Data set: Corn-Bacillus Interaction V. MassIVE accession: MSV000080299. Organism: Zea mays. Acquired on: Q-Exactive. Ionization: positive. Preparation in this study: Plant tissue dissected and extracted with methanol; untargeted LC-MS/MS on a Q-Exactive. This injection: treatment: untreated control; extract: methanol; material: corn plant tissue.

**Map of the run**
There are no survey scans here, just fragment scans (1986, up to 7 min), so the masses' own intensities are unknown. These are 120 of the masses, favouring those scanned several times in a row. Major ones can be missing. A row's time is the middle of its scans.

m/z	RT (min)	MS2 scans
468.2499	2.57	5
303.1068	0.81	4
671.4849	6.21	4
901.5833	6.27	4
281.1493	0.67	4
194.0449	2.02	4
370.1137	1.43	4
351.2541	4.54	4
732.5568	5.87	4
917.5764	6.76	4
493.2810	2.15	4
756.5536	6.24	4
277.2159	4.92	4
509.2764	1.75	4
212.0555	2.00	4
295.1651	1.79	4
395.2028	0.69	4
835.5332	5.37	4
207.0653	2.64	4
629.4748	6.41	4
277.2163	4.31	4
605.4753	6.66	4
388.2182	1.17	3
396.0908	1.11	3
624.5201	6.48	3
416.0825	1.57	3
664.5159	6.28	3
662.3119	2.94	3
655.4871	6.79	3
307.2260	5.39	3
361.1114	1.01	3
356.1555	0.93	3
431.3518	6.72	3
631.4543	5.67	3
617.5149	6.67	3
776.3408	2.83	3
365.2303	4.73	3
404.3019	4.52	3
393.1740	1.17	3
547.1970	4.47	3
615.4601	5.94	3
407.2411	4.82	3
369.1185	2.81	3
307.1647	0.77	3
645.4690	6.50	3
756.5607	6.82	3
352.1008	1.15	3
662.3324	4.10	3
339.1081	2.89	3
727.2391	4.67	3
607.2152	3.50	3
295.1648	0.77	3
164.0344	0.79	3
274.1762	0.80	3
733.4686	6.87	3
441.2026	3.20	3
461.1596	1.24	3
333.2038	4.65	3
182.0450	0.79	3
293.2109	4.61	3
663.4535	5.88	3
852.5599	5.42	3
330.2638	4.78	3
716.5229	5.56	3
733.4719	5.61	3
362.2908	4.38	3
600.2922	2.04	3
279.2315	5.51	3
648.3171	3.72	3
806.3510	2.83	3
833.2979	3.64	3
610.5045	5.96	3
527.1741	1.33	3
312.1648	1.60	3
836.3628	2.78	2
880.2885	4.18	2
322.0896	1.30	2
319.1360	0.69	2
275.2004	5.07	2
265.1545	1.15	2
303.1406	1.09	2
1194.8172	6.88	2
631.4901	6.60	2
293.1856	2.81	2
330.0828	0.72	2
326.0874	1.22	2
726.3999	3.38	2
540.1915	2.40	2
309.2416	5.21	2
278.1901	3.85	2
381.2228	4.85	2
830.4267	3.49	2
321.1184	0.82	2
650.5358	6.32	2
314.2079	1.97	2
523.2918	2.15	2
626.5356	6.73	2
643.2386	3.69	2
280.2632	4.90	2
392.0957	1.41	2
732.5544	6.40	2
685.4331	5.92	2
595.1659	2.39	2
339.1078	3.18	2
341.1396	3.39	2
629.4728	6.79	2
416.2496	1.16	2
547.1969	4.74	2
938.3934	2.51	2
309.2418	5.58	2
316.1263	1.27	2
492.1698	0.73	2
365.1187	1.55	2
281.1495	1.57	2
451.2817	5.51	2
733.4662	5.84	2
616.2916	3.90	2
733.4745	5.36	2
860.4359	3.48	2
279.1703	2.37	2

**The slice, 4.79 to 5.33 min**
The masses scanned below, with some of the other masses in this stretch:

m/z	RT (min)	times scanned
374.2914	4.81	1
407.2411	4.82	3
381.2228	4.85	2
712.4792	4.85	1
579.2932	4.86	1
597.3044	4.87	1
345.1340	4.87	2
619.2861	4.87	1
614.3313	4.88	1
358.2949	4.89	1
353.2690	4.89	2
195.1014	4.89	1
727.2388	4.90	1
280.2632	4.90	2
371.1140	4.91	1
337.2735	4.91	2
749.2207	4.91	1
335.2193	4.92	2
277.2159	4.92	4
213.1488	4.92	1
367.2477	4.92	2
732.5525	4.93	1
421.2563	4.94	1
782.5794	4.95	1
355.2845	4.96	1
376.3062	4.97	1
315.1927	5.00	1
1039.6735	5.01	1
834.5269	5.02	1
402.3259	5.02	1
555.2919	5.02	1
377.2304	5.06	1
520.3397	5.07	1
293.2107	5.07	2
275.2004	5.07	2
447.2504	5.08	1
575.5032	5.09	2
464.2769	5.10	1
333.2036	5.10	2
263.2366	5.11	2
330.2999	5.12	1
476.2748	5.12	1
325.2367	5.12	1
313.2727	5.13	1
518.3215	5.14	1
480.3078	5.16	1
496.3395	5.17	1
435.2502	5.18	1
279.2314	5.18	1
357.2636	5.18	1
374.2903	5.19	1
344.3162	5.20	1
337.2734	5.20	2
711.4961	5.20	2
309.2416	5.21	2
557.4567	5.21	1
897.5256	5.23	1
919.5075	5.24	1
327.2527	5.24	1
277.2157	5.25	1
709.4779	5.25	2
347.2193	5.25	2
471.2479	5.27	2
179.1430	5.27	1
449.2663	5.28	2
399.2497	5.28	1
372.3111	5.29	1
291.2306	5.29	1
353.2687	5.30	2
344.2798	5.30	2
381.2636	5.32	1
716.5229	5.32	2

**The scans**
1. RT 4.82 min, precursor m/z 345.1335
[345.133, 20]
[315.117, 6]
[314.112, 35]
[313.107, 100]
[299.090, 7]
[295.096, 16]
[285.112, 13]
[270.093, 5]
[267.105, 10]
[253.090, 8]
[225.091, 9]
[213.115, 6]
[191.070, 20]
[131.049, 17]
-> Precursor loses CH4O to 313.107, C2H4O2 to 285.112.

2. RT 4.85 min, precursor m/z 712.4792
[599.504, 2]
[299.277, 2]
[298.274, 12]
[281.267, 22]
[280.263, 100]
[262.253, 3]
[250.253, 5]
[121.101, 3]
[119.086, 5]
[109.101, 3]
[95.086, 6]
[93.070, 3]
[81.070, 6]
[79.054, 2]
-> Fragments with one fitting formula: 95.086 C7H11+, 81.070 C6H9+.

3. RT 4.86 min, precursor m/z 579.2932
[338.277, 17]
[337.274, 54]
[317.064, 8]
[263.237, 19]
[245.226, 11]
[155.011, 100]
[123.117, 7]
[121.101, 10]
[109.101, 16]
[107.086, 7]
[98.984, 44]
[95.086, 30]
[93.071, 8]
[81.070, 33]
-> Ion formula probably C27H48O11P+. Estimated probability 0.81. Class: Glycerophospholipids.
Peak formulas, by exact mass: 81.070 C6H9+; 93.071 C7H9+; 95.086 C7H11+; 98.984 H4O4P+; 107.086 C8H11+; 109.101 C8H13+; 121.101 C9H13+; 123.117 C9H15+; 155.011 C3H8O5P+; 245.226 C18H29+; 263.237 C18H31O+; 337.274 C21H37O3+

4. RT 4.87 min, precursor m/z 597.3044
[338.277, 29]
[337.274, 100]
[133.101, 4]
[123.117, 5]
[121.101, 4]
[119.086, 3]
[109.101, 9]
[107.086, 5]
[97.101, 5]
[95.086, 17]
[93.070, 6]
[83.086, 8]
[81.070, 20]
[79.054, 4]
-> Tentatively the lipid LPI 18:2 (C27H49O12P, [M+H]+). Estimated probability 0.65.
Peak formulas, by exact mass: 79.054 C6H7+; 81.070 C6H9+; 83.086 C6H11+; 93.070 C7H9+; 95.086 C7H11+; 97.101 C7H13+; 107.086 C8H11+; 109.101 C8H13+; 121.101 C9H13+; 123.117 C9H15+; 337.274 C21H37O3+

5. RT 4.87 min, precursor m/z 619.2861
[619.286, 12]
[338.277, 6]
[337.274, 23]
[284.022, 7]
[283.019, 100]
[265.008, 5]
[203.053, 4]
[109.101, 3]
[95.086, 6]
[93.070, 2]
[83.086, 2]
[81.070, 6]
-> Appears at about the same time as scan 4, and together they fit one molecule, C27H49O12P, as [M+H]+ there and [M+Na]+ here. [M+Na]+ of LPI 18:2, C27H49O12P. Estimated probability 0.92.
Peak formulas, by exact mass: 81.070 C6H9+; 95.086 C7H11+; 203.053 C6H12NaO6+; 265.008 C6H11NaO8P+; 283.019 C6H13NaO9P+; 619.286 precursor

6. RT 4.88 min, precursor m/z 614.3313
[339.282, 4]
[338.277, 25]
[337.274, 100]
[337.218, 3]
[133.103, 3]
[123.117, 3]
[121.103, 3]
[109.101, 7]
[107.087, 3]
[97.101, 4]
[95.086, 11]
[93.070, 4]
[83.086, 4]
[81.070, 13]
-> Comes out with scan 5, and together they fit one molecule, C27H49O12P, as [M+Na]+ there and [M+NH4]+ here. Tentatively the lipid LPI 18:2 (C27H49O12P, [M+NH4]+). Estimated probability 0.59.
Peak formulas, by exact mass: 81.070 C6H9+; 83.086 C6H11+; 95.086 C7H11+; 109.101 C8H13+; 337.274 C21H37O3+

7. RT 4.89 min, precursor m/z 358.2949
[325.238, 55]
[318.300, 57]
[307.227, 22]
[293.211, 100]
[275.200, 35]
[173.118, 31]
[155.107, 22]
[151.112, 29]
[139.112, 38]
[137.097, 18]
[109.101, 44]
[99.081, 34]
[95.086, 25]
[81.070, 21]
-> Ion formula C20H40NO4+; adduct and structure open. Estimated probability 0.93.
Peak formulas, by exact mass: 81.070 C6H9+; 95.086 C7H11+; 99.081 C6H11O+; 109.101 C8H13+; 137.097 C9H13O+; 139.112 C9H15O+; 151.112 C10H15O+; 155.107 C9H15O2+; 173.118 C9H17O3+

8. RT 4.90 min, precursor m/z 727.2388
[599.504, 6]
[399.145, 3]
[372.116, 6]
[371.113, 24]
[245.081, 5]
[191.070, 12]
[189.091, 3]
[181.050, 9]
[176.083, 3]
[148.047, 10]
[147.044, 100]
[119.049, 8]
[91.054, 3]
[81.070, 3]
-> Ion formula probably C40H39O13+. Estimated probability 0.77.
Peak formulas, by exact mass: 119.049 C8H7O+; 147.044 C9H7O2+; 181.050 C9H9O4+; 191.070 C11H11O3+; 245.081 C14H13O4+; 371.113 C20H19O7+

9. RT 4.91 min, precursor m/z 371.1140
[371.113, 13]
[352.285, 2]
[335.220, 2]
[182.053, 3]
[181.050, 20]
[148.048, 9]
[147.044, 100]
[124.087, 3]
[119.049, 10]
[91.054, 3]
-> Likely formula C20H18O7 ([M+H]+, ion C20H19O7+). Estimated probability 0.75.
Candidates for C20H18O7 [M+H]+, with the chance of each: 11% COc1cc(C=CC(=O)OC(=O)C=Cc2ccc(O)cc2)cc(OC)c1O; 5% COc1cc(C=CC(=O)Oc2ccc(C=CC(=O)O)cc2)cc(OC)c1O (in silico); 3% COc1cc(C=CC(=O)O)cc(OC)c1OC(=O)C=Cc1ccc(O)cc1 (in silico); 81% something else
Peak formulas, by exact mass: 119.049 C8H7O+; 147.044 C9H7O2+; 181.050 C9H9O4+; 371.113 precursor

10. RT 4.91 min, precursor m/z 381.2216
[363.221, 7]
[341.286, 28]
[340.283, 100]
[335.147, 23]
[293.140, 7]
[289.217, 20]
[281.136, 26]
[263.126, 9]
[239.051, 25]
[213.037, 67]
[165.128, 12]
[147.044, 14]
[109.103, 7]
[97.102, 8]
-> Fragments with one fitting formula: 165.128 C11H17O+, 97.102 C7H13+.

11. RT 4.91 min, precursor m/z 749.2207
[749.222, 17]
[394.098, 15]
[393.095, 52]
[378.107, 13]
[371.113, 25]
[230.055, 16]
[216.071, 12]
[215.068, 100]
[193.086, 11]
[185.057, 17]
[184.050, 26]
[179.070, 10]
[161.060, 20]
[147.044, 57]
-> Likely formula C40H38O13 ([M+Na]+, ion C40H38NaO13+). Estimated probability 0.81.
Peak formulas, by exact mass: 147.044 C9H7O2+; 161.060 C10H9O2+; 179.070 C10H11O3+; 184.050 C10H9NaO2+•; 185.057 C10H10NaO2+; 193.086 C11H13O3+; 215.068 C11H12NaO3+; 230.055 C11H11NaO4+•; 371.113 C20H19O7+; 378.107 C20H19NaO6+•; 749.222 precursor

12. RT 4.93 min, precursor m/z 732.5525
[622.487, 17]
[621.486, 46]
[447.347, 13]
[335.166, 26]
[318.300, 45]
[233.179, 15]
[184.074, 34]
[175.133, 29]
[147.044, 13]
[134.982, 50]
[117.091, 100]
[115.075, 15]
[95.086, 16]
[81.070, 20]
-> Fragments with one fitting formula: 95.086 C7H11+, 81.070 C6H9+.

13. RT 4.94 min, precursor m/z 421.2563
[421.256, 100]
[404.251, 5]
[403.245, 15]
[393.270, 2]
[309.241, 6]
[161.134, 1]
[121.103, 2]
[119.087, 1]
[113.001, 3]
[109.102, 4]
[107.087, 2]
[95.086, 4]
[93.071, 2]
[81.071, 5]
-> Ion formula probably C24H37O6+. A better scan would help confirm this. Estimated probability 0.76.
Peak formulas, by exact mass: 81.071 C6H9+; 93.071 C7H9+; 95.086 C7H11+; 107.087 C8H11+; 309.241 C19H33O3+; 403.245 C24H35O5+ (loss of H2O); 421.256 precursor

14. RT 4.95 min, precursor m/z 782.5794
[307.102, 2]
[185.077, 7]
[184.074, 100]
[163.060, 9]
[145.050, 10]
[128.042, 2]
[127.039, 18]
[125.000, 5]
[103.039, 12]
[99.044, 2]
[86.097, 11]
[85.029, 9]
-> Fragments with one fitting formula: 103.039 C4H7O3+, 86.097 C5H12N+, 85.029 C4H5O2+.

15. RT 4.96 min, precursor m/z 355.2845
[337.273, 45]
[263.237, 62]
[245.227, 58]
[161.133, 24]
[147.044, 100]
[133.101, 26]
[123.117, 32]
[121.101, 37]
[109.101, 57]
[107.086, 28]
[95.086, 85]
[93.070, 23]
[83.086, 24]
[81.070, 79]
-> Ion formula C21H39O4+; adduct and structure open. Estimated probability 1.00. Class: Fatty Acyls.
Peak formulas, by exact mass: 81.070 C6H9+; 83.086 C6H11+; 93.070 C7H9+; 95.086 C7H11+; 107.086 C8H11+; 109.101 C8H13+; 121.101 C9H13+; 123.117 C9H15+; 133.101 C10H13+; 161.133 C12H17+; 245.227 C18H29+; 263.237 C18H31O+ (loss of C3H8O3); 337.273 C21H37O3+ (loss of H2O)

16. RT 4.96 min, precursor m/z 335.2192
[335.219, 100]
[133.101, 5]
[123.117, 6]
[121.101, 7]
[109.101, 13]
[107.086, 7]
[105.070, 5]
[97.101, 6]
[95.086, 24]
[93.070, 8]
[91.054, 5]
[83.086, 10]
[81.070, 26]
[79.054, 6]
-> Likely formula C18H32O4 ([M+Na]+, ion C18H32NaO4+). Estimated probability 0.89.
Peak formulas, by exact mass: 79.054 C6H7+; 81.070 C6H9+; 83.086 C6H11+; 91.054 C7H7+; 93.070 C7H9+; 95.086 C7H11+; 97.101 C7H13+; 105.070 C8H9+; 107.086 C8H11+; 109.101 C8H13+; 121.101 C9H13+; 123.117 C9H15+; 133.101 C10H13+; 335.219 precursor

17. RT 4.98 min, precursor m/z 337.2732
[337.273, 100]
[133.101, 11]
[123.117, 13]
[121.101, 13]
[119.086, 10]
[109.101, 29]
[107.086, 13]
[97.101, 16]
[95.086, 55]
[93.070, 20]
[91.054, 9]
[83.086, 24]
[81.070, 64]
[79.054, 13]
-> Tentatively the lipid MG 18:2 (C21H38O4, [M+H-H2O]+). Estimated probability 0.58.
Peak formulas, by exact mass: 79.054 C6H7+; 81.070 C6H9+; 83.086 C6H11+; 91.054 C7H7+; 93.070 C7H9+; 95.086 C7H11+; 97.101 C7H13+; 107.086 C8H11+; 109.101 C8H13+; 119.086 C9H11+; 121.101 C9H13+; 123.117 C9H15+; 133.101 C10H13+; 337.273 precursor

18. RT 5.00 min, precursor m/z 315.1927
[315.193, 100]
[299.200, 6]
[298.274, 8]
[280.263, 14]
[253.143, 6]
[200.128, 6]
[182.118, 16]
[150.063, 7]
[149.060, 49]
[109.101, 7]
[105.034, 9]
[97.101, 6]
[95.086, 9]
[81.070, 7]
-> Ion formula probably C18H28NaO3+. Estimated probability 0.58.
Candidates for C18H28O3 [M+Na]+, with the chance of each: 50% 2-nonoxyethyl benzoate, CCCCCCCCCOCCOC(=O)c1ccccc1; 50% something else
Peak formulas, by exact mass: 81.070 C6H9+; 95.086 C7H11+; 97.101 C7H13+; 105.034 C7H5O+; 109.101 C8H13+; 149.060 C9H9O2+; 315.193 precursor

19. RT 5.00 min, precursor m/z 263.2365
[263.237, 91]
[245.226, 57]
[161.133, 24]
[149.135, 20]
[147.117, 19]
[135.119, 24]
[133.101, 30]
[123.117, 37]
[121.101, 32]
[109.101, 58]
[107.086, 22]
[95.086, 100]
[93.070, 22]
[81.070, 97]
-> Ion formula C18H31O+; adduct and structure open. Estimated probability 1.00. Class: Fatty Acyls.
Peak formulas, by exact mass: 81.070 C6H9+; 93.070 C7H9+; 95.086 C7H11+; 107.086 C8H11+; 109.101 C8H13+; 121.101 C9H13+; 123.117 C9H15+; 133.101 C10H13+; 147.117 C11H15+; 161.133 C12H17+; 245.226 C18H29+ (loss of H2O); 263.237 precursor

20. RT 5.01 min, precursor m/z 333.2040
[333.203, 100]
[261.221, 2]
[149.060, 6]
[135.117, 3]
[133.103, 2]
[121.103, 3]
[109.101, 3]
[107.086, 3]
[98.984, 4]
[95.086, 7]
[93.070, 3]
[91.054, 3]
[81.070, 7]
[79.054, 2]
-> Tentatively the lipid FA 18:3;O2 (C18H30O4, [M+Na]+). Estimated probability 0.55.
Peak formulas, by exact mass: 79.054 C6H7+; 81.070 C6H9+; 91.054 C7H7+; 93.070 C7H9+; 95.086 C7H11+; 107.086 C8H11+; 109.101 C8H13+; 135.117 C10H15+; 149.060 C9H9O2+; 333.203 precursor

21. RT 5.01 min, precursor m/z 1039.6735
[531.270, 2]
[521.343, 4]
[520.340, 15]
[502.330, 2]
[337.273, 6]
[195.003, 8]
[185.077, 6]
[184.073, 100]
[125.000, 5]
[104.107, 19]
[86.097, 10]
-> Ion formula probably C52H101N2O14P2+. Estimated probability 0.84. Class: Glycerophospholipids.
Peak formulas, by exact mass: 86.097 C5H12N+; 104.107 C5H14NO+; 125.000 C2H6O4P+; 184.073 C5H15NO4P+; 337.273 C21H37O3+

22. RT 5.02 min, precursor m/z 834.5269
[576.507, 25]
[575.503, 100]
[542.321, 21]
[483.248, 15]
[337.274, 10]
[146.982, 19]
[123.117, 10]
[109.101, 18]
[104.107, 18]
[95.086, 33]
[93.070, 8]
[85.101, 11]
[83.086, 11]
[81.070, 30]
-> Tentatively the lipid PI 34:3 (C43H77O13P, [M+H]+). What was isolated is the M+1 isotope of that ion. Estimated probability 0.61.

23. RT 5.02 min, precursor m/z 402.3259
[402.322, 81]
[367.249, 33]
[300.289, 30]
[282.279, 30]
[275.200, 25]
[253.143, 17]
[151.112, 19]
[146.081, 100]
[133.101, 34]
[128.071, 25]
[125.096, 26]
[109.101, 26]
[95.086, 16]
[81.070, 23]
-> Fragments with one fitting formula: 146.081 C6H12NO3+, 133.101 C10H13+, 109.101 C8H13+, 95.086 C7H11+, 81.070 C6H9+.

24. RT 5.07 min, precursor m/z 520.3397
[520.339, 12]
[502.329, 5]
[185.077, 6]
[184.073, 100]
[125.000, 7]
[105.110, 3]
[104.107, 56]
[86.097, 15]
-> Level 3: LPC 18:2 | C26H50NO7P | [M+H]+. Double-bond position and branching are not determined.
Peak formulas, by exact mass: 86.097 C5H12N+; 104.107 C5H14NO+; 125.000 C2H6O4P+; 184.073 C5H15NO4P+; 502.329 C26H49NO6P+ (loss of H2O); 520.339 precursor

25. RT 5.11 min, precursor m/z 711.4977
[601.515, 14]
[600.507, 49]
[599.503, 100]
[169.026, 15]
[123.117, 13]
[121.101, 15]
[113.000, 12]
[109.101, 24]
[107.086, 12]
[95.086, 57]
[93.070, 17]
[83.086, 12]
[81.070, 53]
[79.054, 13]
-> [M+H]+ of C40H71O8P; a weak lead is CCCCCC=CCC=CCCCCCCCC(=O)OCC(COP(=O)(O)OC)OC(=O)CCCCCCCC=CCC=CCCCCC or something close to it. Estimated probability 0.56. Class: Glycerophospholipids.
Peak formulas, by exact mass: 79.054 C6H7+; 81.070 C6H9+; 83.086 C6H11+; 93.070 C7H9+; 95.086 C7H11+; 107.086 C8H11+; 109.101 C8H13+; 113.000 CH6O4P+; 121.101 C9H13+; 123.117 C9H15+; 169.026 C4H10O5P+; 599.503 C39H67O4+

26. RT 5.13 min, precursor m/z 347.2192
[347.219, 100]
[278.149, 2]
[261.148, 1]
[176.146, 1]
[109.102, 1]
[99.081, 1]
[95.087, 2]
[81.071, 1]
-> Likely formula C19H32O4 ([M+Na]+, ion C19H32NaO4+). A better scan would help confirm this. Estimated probability 0.86.
Peak formulas, by exact mass: 81.071 C6H9+; 95.087 C7H11+; 99.081 C6H11O+; 109.102 C8H13+; 347.219 precursor

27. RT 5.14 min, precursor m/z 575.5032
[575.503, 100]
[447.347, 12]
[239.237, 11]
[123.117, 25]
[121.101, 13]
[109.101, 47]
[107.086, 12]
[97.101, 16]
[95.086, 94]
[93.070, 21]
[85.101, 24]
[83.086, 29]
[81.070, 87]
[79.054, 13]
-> Ion formula probably C37H67O4+.
Peak formulas, by exact mass: 79.054 C6H7+; 81.070 C6H9+; 83.086 C6H11+; 85.101 C6H13+; 93.070 C7H9+; 95.086 C7H11+; 97.101 C7H13+; 107.086 C8H11+; 109.101 C8H13+; 121.101 C9H13+; 123.117 C9H15+; 239.237 C16H31O+; 447.347 C28H47O4+; 575.503 precursor

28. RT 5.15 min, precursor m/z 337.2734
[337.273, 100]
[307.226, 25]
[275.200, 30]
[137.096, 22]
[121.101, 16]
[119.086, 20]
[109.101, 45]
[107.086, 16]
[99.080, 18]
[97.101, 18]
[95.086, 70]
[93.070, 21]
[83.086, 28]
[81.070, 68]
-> Tentatively the lipid MG 18:2 (C21H38O4, [M+H-H2O]+). Estimated probability 0.57.
Peak formulas, by exact mass: 81.070 C6H9+; 83.086 C6H11+; 93.070 C7H9+; 95.086 C7H11+; 97.101 C7H13+; 99.080 C6H11O+; 107.086 C8H11+; 109.101 C8H13+; 119.086 C9H11+; 121.101 C9H13+; 137.096 C9H13O+; 275.200 C18H27O2+; 307.226 C19H31O3+ (loss of C2H6); 337.273 precursor

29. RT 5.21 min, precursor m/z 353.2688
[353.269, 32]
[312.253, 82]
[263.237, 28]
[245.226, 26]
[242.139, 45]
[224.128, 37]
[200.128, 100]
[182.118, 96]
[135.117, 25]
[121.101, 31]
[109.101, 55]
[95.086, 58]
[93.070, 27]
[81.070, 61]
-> Likely formula C21H36O4 ([M+H]+, ion C21H37O4+). A better scan would help confirm this. Estimated probability 0.76.
Peak formulas, by exact mass: 81.070 C6H9+; 93.070 C7H9+; 95.086 C7H11+; 109.101 C8H13+; 121.101 C9H13+; 135.117 C10H15+; 245.226 C18H29+; 263.237 C18H31O+ (loss of C3H6O3); 353.269 precursor

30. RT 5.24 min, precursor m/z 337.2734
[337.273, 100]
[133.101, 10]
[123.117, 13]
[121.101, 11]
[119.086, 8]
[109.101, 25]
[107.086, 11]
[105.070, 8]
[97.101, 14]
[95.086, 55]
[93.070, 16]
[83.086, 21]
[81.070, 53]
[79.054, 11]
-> Tentatively the lipid MG 18:2 (C21H38O4, [M+H-H2O]+). Estimated probability 0.58.
Peak formulas, by exact mass: 79.054 C6H7+; 81.070 C6H9+; 83.086 C6H11+; 93.070 C7H9+; 95.086 C7H11+; 97.101 C7H13+; 105.070 C8H9+; 107.086 C8H11+; 109.101 C8H13+; 119.086 C9H11+; 121.101 C9H13+; 123.117 C9H15+; 133.101 C10H13+; 337.273 precursor

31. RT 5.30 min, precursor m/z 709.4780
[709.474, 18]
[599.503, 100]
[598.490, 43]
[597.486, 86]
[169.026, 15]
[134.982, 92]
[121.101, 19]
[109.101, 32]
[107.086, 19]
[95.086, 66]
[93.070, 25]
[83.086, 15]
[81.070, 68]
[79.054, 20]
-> Likely formula C38H71O8P ([M+Na]+, ion C38H71NaO8P+). Estimated probability 0.94. Class: Glycerophospholipids.
Peak formulas, by exact mass: 79.054 C6H7+; 81.070 C6H9+; 83.086 C6H11+; 93.070 C7H9+; 95.086 C7H11+; 107.086 C8H11+; 109.101 C8H13+; 121.101 C9H13+; 134.982 CH5NaO4P+; 599.503 C37H68NaO4+; 709.474 precursor

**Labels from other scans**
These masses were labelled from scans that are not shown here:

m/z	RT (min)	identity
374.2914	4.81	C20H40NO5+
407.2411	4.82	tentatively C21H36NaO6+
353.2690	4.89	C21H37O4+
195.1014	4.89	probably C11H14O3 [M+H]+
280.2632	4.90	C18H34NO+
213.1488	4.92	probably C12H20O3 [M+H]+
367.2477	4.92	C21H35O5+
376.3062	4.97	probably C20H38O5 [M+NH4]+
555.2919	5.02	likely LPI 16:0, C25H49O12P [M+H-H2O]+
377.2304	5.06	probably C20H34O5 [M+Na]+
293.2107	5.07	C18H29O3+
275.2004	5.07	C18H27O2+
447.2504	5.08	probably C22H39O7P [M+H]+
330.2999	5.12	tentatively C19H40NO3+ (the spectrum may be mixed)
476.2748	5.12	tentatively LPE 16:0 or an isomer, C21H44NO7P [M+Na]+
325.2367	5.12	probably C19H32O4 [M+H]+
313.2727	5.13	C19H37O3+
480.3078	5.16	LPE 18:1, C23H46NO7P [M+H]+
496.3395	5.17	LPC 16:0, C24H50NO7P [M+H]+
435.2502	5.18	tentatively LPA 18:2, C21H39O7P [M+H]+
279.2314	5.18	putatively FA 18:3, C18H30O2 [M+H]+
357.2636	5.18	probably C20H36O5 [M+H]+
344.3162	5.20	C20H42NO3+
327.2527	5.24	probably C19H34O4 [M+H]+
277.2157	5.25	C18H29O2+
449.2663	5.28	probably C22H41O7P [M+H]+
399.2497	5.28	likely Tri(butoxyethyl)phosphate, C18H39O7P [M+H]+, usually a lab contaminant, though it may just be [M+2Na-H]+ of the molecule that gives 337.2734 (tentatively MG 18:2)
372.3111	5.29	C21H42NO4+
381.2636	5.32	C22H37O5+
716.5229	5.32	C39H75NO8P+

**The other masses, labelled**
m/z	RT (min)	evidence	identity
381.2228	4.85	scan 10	unknown
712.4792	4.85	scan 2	unknown
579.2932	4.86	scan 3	tentatively C27H48O11P+
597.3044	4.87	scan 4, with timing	probably [M+H]+ of the molecule that gives 619.2861 (LPI 18:2)
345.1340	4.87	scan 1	unknown
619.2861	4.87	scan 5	LPI 18:2, C27H49O12P [M+Na]+
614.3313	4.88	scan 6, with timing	probably [M+NH4]+ of the molecule that gives 619.2861 (LPI 18:2)
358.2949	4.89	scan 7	C20H40NO4+
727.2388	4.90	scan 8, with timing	probably [M+H]+ of the molecule that gives 749.2207 (C40H38O13)
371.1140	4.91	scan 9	probably C20H18O7 [M+H]+
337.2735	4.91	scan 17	tentatively MG 18:2, C21H38O4 [M+H-H2O]+
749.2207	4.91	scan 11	probably C40H38O13 [M+Na]+
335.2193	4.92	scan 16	probably C18H32O4 [M+Na]+
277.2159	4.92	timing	probably [M+H-2H2O]+ of the molecule that gives 335.2193 (C18H32O4)
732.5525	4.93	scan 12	unknown
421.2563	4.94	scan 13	tentatively C24H37O6+
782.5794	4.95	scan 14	unknown
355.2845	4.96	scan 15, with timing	probably [M+H]+ of the molecule that gives 337.2735 (tentatively MG 18:2)
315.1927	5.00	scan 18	tentatively C18H28NaO3+
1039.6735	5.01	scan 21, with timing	probably [2M+H]+ of the molecule that gives 520.3397 (LPC 18:2)
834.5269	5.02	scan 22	perhaps an isotope peak of C43H78O13P+
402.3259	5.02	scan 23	unknown
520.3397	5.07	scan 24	LPC 18:2, C26H50NO7P [M+H]+
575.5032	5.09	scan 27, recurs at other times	tentatively C37H67O4+ (perhaps background, or a peak's tail)
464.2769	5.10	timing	probably [M+NH4]+ of the molecule that gives 447.2504 (C22H39O7P)
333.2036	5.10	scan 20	tentatively FA 18:3;O2, C18H30O4 [M+Na]+
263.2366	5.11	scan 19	C18H31O+
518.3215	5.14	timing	probably [M+Na]+ of the molecule that gives 496.3395 (LPC 16:0)
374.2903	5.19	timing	probably [M+NH4]+ of the molecule that gives 357.2636 (C20H36O5)
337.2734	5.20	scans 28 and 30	tentatively MG 18:2, C21H38O4 [M+H-H2O]+
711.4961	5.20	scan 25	tentatively CCCCCC=CCC=CCCCCCCCC(=O)OCC(COP(=O)(O)OC)OC(=O)CCCCCCCC=CCC=CCCCCC or an isomer, C40H71O8P [M+H]+
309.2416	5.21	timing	probably [M+H-H2O]+ of the molecule that gives 327.2527 (C19H34O4)
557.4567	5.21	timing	probably [2M+H]+ of the molecule that gives 279.2314 (putatively FA 18:3)
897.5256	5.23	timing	probably [2M+H]+ of the molecule that gives 449.2663 (C22H41O7P)
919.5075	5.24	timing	probably [2M+Na]+ of the molecule that gives 449.2663 (C22H41O7P)
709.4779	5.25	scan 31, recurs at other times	probably C38H71O8P [M+Na]+ (perhaps background, or a peak's tail)
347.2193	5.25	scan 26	probably C19H32O4 [M+Na]+
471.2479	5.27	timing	probably [M+Na]+ of the molecule that gives 449.2663 (C22H41O7P)
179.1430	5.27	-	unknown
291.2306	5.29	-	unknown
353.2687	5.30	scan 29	probably C21H36O4 [M+H]+
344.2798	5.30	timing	probably [M+NH4]+ of the molecule that gives 327.2527 (C19H34O4)

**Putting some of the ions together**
- At 4.87 min, 3 masses probably come from one molecule, LPI 18:2 (C27H49O12P): 619.2861 [M+Na]+, 597.3044 [M+H]+ and 614.3313 [M+NH4]+.
- At 4.91 min, 2 masses probably come from one molecule, tentatively MG 18:2 (C21H38O4): 337.2735 [M+H-H2O]+ and 355.2845 [M+H]+.
- At 4.91 min, 2 masses probably come from one molecule, C40H38O13: 749.2207 [M+Na]+ and 727.2388 [M+H]+.
- At 4.92 min, 2 masses probably come from one molecule, C18H32O4: 335.2193 [M+Na]+ and 277.2159 [M+H-2H2O]+.
- At 5.07 min, 2 masses probably come from one molecule, LPC 18:2 (C26H50NO7P): 520.3397 [M+H]+ and 1039.6735 [2M+H]+.
- At 5.08 min, 2 masses probably come from one molecule, C22H39O7P: 447.2504 [M+H]+ and 464.2769 [M+NH4]+.
- At 5.17 min, 2 masses probably come from one molecule, LPC 16:0 (C24H50NO7P): 496.3395 [M+H]+ and 518.3215 [M+Na]+.
- At 5.18 min, 2 masses probably come from one molecule, putatively FA 18:3 (C18H30O2): 279.2314 [M+H]+ and 557.4567 [2M+H]+.
- At 5.18 min, 2 masses probably come from one molecule, C20H36O5: 357.2636 [M+H]+ and 374.2903 [M+NH4]+.
- At 5.24 min, 3 masses probably come from one molecule, C19H34O4: 327.2527 [M+H]+, 344.2798 [M+NH4]+ and 309.2416 [M+H-H2O]+.
- At 5.28 min, 4 masses probably come from one molecule, C22H41O7P: 449.2663 [M+H]+, 471.2479 [M+Na]+, 897.5256 [2M+H]+ and 919.5075 [2M+Na]+.